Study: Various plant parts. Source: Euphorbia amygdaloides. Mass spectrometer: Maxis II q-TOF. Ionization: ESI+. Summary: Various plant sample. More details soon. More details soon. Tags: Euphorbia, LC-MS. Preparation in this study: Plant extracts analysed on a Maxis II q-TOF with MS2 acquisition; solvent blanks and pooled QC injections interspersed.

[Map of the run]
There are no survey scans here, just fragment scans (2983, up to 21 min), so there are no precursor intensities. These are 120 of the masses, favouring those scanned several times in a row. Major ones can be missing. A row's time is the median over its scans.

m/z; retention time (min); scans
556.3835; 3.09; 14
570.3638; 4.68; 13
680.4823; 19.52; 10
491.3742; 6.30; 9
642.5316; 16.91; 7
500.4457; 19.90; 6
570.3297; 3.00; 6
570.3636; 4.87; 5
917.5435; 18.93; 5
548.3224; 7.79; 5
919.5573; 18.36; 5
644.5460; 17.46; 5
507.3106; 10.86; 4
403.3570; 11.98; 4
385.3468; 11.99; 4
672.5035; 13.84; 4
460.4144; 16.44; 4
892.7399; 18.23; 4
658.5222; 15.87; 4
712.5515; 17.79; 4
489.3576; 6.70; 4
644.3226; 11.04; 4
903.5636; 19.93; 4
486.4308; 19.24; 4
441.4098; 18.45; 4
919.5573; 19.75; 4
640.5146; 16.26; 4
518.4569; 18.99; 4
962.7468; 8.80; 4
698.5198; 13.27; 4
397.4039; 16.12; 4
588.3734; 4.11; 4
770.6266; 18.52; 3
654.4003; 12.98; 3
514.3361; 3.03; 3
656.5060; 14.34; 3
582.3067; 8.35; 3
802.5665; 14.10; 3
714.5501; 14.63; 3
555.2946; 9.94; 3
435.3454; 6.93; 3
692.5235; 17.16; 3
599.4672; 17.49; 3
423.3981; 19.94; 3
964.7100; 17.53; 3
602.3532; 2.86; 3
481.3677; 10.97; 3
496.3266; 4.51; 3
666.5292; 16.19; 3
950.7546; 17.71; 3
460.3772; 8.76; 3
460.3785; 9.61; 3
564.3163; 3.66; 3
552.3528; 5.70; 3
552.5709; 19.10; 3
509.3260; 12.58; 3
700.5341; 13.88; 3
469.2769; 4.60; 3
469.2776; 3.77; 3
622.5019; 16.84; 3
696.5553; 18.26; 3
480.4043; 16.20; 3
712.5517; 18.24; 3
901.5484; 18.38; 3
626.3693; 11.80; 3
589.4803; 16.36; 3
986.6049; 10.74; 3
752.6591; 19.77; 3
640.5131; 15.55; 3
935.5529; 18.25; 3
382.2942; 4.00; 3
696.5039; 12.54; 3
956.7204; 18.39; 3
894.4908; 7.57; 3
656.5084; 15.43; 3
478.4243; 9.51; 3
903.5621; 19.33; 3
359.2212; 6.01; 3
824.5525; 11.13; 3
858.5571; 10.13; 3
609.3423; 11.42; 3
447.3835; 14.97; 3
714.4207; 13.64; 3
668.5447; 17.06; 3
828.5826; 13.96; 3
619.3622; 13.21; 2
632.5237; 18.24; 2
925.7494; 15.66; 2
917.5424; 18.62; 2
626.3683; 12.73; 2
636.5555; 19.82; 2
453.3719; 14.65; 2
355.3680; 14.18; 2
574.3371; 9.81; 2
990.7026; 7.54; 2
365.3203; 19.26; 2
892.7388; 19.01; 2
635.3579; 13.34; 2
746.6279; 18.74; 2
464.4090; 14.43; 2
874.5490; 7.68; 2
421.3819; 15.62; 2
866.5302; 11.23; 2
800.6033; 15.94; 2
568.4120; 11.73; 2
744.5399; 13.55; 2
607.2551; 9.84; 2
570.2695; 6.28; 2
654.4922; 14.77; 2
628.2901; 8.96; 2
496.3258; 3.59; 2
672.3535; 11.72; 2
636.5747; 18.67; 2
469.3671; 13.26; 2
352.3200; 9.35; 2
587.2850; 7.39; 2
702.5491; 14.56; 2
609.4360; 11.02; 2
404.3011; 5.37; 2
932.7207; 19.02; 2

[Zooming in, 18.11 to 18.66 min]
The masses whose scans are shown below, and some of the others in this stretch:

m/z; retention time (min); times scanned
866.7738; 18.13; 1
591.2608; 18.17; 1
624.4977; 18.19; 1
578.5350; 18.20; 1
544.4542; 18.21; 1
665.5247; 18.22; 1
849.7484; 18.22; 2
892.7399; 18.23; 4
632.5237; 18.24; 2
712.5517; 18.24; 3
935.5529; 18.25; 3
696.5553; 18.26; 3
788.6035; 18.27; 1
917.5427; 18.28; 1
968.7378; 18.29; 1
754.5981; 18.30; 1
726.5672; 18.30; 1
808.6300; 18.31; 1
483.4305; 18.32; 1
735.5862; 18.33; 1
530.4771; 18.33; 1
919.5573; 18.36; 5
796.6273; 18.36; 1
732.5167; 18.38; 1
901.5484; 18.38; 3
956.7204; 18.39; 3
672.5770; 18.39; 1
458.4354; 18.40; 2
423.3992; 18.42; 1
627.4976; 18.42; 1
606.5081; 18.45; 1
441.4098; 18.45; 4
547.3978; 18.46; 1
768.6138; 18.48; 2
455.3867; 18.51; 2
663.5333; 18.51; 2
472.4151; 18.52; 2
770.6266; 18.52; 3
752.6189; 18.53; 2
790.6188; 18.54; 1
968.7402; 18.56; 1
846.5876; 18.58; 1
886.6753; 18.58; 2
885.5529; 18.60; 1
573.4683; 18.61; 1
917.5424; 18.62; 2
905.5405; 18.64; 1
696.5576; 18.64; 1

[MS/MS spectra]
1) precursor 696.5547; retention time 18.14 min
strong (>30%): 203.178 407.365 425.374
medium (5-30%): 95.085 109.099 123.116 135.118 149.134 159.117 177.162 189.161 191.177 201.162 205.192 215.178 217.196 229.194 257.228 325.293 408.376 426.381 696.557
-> C44H74NO5+; most likely C44H70O5 as [M+NH4]+. No structure assigned. This scan alone may not settle the call. Confidence 0.78.
Peaks:
95.085: C7H11+
123.116: C9H15+
201.162: C15H21+
203.178: C15H23+
215.178: C16H23+
229.194: C17H25+
407.365: C30H47+
425.374: C30H49O+
696.557: C44H74NO5+ (precursor)

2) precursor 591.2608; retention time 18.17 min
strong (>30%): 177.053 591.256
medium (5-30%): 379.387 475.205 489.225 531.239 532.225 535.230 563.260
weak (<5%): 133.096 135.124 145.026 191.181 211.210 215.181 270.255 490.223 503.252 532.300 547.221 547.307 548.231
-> Mass differences fit C2H4O2 to 531.239. No confident formula. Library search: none.

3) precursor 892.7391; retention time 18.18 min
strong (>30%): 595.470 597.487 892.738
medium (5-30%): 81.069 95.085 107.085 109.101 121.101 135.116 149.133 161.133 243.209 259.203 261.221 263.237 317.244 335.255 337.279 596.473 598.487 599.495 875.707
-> Lipid: TG 54:8 (C57H94O6, [M+NH4]+).
Peaks:
81.069: C6H9+
95.085: C7H11+
107.085: C8H11+
109.101: C8H13+
135.116: C10H15+
243.209: C18H27+
259.203: C18H27O+
263.237: C18H31O+
317.244: C21H33O2+
335.255: C21H35O3+
595.470: C39H63O4+
597.487: C39H65O4+
875.707: C57H95O6+ (NH3 lost)
892.738: C57H98NO6+ (precursor)

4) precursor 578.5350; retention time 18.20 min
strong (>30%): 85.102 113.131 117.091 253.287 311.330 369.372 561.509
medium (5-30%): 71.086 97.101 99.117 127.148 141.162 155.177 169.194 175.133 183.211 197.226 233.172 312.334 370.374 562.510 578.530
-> C33H72NO6+; most likely C33H68O6 as [M+NH4]+. No structure assigned. Confidence 0.92.
Peaks:
71.086: C5H11+
97.101: C7H13+
99.117: C7H15+
113.131: C8H17+
117.091: C6H13O2+
127.148: C9H19+
141.162: C10H21+
169.194: C12H25+
183.211: C13H27+
253.287: C18H37+
311.330: C21H43O+
578.530: C33H72NO6+ (precursor)
Structure candidates for C33H68O6 [M+NH4]+, most likely first:
CCCCCCCCCCCCCCCCCCOCC(C)OCC(C)OCC(C)OCC(C)OCC(C)O 0.10
other 0.90

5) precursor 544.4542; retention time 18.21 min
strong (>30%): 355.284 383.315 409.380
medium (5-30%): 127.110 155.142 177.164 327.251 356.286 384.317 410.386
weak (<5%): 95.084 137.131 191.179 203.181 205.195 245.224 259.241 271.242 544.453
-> C31H62NO6+; most likely C31H58O6 as [M+NH4]+. No structure assigned. Confidence 0.94. Class: Glycerolipids.
Peaks:
155.142: C10H19O+
327.251: C19H35O4+
355.284: C21H39O4+
409.380: C30H49+
544.453: C31H62NO6+ (precursor)

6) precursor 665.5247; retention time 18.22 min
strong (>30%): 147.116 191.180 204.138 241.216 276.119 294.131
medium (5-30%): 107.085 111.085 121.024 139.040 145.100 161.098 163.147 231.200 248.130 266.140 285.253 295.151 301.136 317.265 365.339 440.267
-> Best ion formula, uncertain: C42H69N2O4+. Another ion of the same compound would help confirm this.

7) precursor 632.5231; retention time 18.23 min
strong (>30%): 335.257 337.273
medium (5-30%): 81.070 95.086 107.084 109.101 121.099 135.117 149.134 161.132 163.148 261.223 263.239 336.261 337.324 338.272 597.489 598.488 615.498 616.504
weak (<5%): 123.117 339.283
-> diacylglycerol; DG 18:2_18:3; C39H66O5; [M+NH4]+.
Peaks:
81.070: C6H9+
95.086: C7H11+
107.084: C8H11+
109.101: C8H13+
123.117: C9H15+
135.117: C10H15+
335.257: C21H35O3+
337.273: C21H37O3+
615.498: C39H67O5+ (NH3 lost)

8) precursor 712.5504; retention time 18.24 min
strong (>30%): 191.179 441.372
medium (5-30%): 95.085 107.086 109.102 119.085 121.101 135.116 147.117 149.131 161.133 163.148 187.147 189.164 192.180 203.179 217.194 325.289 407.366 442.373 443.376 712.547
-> [M+NH4]+ of C44H70O6; a weak lead is C=C(C)C1CCC2(CCC(=O)OC3CCCC3)CCC3(C)C(CCC4C5(C)CCC(OC(=O)CC(C)(C)CC(=O)O)C(C)(C)C5CCC43C)C12 or something close to it. Confidence 0.51.
Peaks:
95.085: C7H11+
119.085: C9H11+
135.116: C10H15+
147.117: C11H15+
149.131: C11H17+
187.147: C14H19+
191.179: C14H23+
203.179: C15H23+
217.194: C16H25+
407.366: C30H47+
441.372: C30H49O2+
712.547: C44H74NO6+ (precursor)

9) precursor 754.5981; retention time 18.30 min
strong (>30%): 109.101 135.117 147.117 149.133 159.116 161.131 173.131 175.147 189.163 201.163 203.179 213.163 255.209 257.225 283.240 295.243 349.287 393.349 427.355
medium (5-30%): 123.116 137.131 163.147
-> Low-mass fragments fit 173.131 C13H17+, 163.147 C12H19+, 159.116 C12H15+, 123.116 C9H15+, 109.101 C8H13+. No confident formula. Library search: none.

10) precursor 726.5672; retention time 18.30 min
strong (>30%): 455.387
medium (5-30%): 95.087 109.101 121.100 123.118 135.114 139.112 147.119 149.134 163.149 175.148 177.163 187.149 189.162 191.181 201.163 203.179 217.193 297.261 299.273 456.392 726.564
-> Low-mass fragments fit 139.112 C9H15O+, 109.101 C8H13+. Tentative formulas, best first: C45H76NO6+, score 0.25. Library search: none.

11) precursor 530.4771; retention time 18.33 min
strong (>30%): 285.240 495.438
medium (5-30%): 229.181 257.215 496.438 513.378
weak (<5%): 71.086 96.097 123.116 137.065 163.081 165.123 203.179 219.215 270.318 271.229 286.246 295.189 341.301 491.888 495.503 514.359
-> Lipid: DG 14:0_14:0 (C31H60O5, [M+NH4]+).
Peaks:
123.116: C9H15+
285.240: C17H33O3+
495.438: C31H59O4+ (H2O + NH3 lost)

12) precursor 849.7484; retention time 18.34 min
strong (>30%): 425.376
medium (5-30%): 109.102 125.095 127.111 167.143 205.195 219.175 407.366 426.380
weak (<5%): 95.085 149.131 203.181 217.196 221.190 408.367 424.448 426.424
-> Best ion formula, uncertain: C60H97O2+. This scan alone may not settle the call. Confidence 0.87.
Peaks:
125.095: C8H13O+
127.111: C8H15O+
167.143: C11H19O+
221.190: C15H25O+
407.366: C30H47+
425.376: C30H49O+

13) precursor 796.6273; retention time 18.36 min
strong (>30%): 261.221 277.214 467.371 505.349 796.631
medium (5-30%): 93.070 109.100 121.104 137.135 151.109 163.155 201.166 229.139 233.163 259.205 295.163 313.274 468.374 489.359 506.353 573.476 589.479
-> Low-mass fragments fit 163.155 C6H19N4O+, 109.100 C8H13+, 93.070 C7H9+. No confident formula. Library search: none.

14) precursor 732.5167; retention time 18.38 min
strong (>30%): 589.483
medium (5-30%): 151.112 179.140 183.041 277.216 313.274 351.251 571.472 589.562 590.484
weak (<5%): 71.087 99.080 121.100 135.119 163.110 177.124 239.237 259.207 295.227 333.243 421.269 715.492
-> Best ion formula, uncertain: C44H71NNaO6+. Another ion of the same compound would help confirm this. Confidence 0.68.
Peaks:
99.080: C6H11O+
151.112: C10H15O+
179.140: C10H20NaO+
183.041: C10H8NaO2+
351.251: C21H35O4+
421.269: C26H38NaO3+
571.472: C40H61NO+•
589.483: C40H63NO2+•

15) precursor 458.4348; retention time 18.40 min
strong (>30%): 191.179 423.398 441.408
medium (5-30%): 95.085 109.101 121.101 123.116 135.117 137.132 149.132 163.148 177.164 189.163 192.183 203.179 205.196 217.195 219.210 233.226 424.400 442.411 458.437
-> Composition C31H56NO+; not identified further.

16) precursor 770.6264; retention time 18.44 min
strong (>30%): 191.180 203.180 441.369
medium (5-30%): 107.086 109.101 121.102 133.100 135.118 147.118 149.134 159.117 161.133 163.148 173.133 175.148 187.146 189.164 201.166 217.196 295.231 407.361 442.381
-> Best ion formula, uncertain: C48H84NO6+. Another ion of the same compound would help confirm this.

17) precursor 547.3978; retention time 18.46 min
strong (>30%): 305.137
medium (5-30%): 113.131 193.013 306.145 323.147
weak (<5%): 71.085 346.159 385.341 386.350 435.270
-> C33H55O6+; most likely C33H54O6 as [M+H]+. No structure assigned. Confidence 0.94.
Peaks:
113.131: C8H17+
193.013: C9H5O5+
305.137: C17H21O5+
306.145: C17H22O5+•
323.147: C17H23O6+

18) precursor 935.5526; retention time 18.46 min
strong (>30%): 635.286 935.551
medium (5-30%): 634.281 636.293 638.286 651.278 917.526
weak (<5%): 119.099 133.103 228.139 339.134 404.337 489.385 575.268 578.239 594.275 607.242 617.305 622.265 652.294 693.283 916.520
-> No confident formula. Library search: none.

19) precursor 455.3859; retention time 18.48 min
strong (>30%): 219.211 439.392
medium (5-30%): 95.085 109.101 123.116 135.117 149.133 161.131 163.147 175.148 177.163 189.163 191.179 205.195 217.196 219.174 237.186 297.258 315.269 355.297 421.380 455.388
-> Composition C31H51O2+; not identified further. Confidence 0.99.
Peaks:
95.085: C7H11+
109.101: C8H13+
123.116: C9H15+
135.117: C10H15+
163.147: C12H19+
175.148: C13H19+
177.163: C13H21+
189.163: C14H21+
205.195: C15H25+
219.211: C16H27+
355.297: C25H39O+
455.388: C31H51O2+ (precursor)

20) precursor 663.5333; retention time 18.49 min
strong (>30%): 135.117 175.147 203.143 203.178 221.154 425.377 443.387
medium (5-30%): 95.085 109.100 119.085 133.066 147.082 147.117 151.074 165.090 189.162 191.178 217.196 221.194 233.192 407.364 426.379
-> Low-mass fragments fit 135.117 C10H15+, 119.085 C9H11+, 109.100 C8H13+, 95.085 C7H11+. No confident formula. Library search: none.

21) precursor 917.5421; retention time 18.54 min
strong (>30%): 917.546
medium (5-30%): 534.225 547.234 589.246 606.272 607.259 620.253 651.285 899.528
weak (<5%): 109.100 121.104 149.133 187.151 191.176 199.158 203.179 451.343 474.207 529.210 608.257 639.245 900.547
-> Mass differences fit H2O to 899.528. No confident formula. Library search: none.

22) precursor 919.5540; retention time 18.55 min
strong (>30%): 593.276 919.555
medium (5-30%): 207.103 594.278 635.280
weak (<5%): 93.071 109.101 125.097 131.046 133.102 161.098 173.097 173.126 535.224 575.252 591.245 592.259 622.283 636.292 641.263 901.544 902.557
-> Best ion formula, uncertain: C55H75N4O8+. Another ion of the same compound would help confirm this. Confidence 0.52.
Peaks:
109.101: C8H13+
207.103: C15H13N+•
575.252: C36H35N2O5+
592.259: C32H38N3O8+
593.276: C37H39NO6+•
636.292: C39H42NO7+
901.544: C55H73N4O7+ (H2O lost)
919.555: C55H75N4O8+ (precursor)

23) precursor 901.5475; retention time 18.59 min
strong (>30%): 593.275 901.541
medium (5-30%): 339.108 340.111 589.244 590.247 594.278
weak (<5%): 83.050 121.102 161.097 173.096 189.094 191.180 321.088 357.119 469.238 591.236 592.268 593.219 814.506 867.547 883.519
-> Best ion formula, uncertain: C55H73N4O7+. Confidence 0.57.
Peaks:
173.096: C12H13O+
589.244: C35H33N4O5+
591.236: C37H35O7+
592.268: C37H38NO6+
593.275: C35H37N4O5+
901.541: C55H73N4O7+ (precursor)

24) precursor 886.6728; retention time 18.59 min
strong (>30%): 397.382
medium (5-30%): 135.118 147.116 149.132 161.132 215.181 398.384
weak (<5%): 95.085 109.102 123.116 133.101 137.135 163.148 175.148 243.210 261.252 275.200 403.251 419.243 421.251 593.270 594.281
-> Low-mass fragments fit 149.132 C11H17+, 147.116 C11H15+. No confident formula. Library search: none.

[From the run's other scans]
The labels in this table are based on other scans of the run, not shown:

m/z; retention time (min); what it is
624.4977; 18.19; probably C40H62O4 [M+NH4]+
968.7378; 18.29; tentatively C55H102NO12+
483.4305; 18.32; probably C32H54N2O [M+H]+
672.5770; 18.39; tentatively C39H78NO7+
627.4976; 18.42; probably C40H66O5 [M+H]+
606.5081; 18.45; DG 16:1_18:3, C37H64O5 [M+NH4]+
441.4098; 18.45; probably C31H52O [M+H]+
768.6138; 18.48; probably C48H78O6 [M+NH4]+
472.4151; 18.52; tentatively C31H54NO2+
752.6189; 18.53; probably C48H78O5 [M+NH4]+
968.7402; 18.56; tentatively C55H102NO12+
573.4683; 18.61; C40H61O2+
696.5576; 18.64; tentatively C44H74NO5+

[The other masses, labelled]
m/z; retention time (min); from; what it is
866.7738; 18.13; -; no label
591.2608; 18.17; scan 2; no label
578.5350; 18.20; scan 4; probably C33H68O6 [M+NH4]+
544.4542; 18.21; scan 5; probably C31H58O6 [M+NH4]+
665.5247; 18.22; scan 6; tentatively C42H69N2O4+
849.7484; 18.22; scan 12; tentatively C60H97O2+
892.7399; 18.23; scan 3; TG 54:8, C57H94O6 [M+NH4]+
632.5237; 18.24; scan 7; DG 18:2_18:3, C39H66O5 [M+NH4]+
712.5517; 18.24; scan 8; tentatively C=C(C)C1CCC2(CCC(=O)OC3CCCC3)CCC3(C)C(CCC4C5(C)CCC(OC(=O)CC(C)(C)CC(=O)O)C(C)(C)C5CCC43C)C12 or an isomer, C44H70O6 [M+NH4]+
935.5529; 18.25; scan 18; no label
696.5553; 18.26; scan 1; probably C44H70O5 [M+NH4]+
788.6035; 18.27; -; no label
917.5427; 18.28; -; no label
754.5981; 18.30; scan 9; no label
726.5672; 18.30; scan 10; no label
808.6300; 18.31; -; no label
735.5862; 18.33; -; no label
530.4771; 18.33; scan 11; DG 14:0_14:0, C31H60O5 [M+NH4]+
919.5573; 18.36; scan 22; tentatively C55H75N4O8+
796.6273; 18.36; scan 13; no label
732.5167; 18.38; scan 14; tentatively C44H71NNaO6+
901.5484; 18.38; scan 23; tentatively C55H73N4O7+
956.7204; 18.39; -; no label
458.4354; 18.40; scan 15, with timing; probably [M+NH4]+ of the molecule that gives 441.4098 (C31H52O)
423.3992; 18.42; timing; probably [M+H-H2O]+ of the molecule that gives 441.4098 (C31H52O)
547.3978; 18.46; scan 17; probably C33H54O6 [M+H]+
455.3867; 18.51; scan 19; C31H51O2+
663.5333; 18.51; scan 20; no label
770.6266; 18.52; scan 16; tentatively C48H84NO6+
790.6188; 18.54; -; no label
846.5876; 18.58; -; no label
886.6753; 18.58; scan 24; no label
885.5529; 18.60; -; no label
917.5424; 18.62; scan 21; no label
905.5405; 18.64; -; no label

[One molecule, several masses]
- At 18.45 min, 3 masses probably come from one molecule, C31H52O: 441.4098 [M+H]+, 458.4354 [M+NH4]+ and 423.3992 [M+H-H2O]+.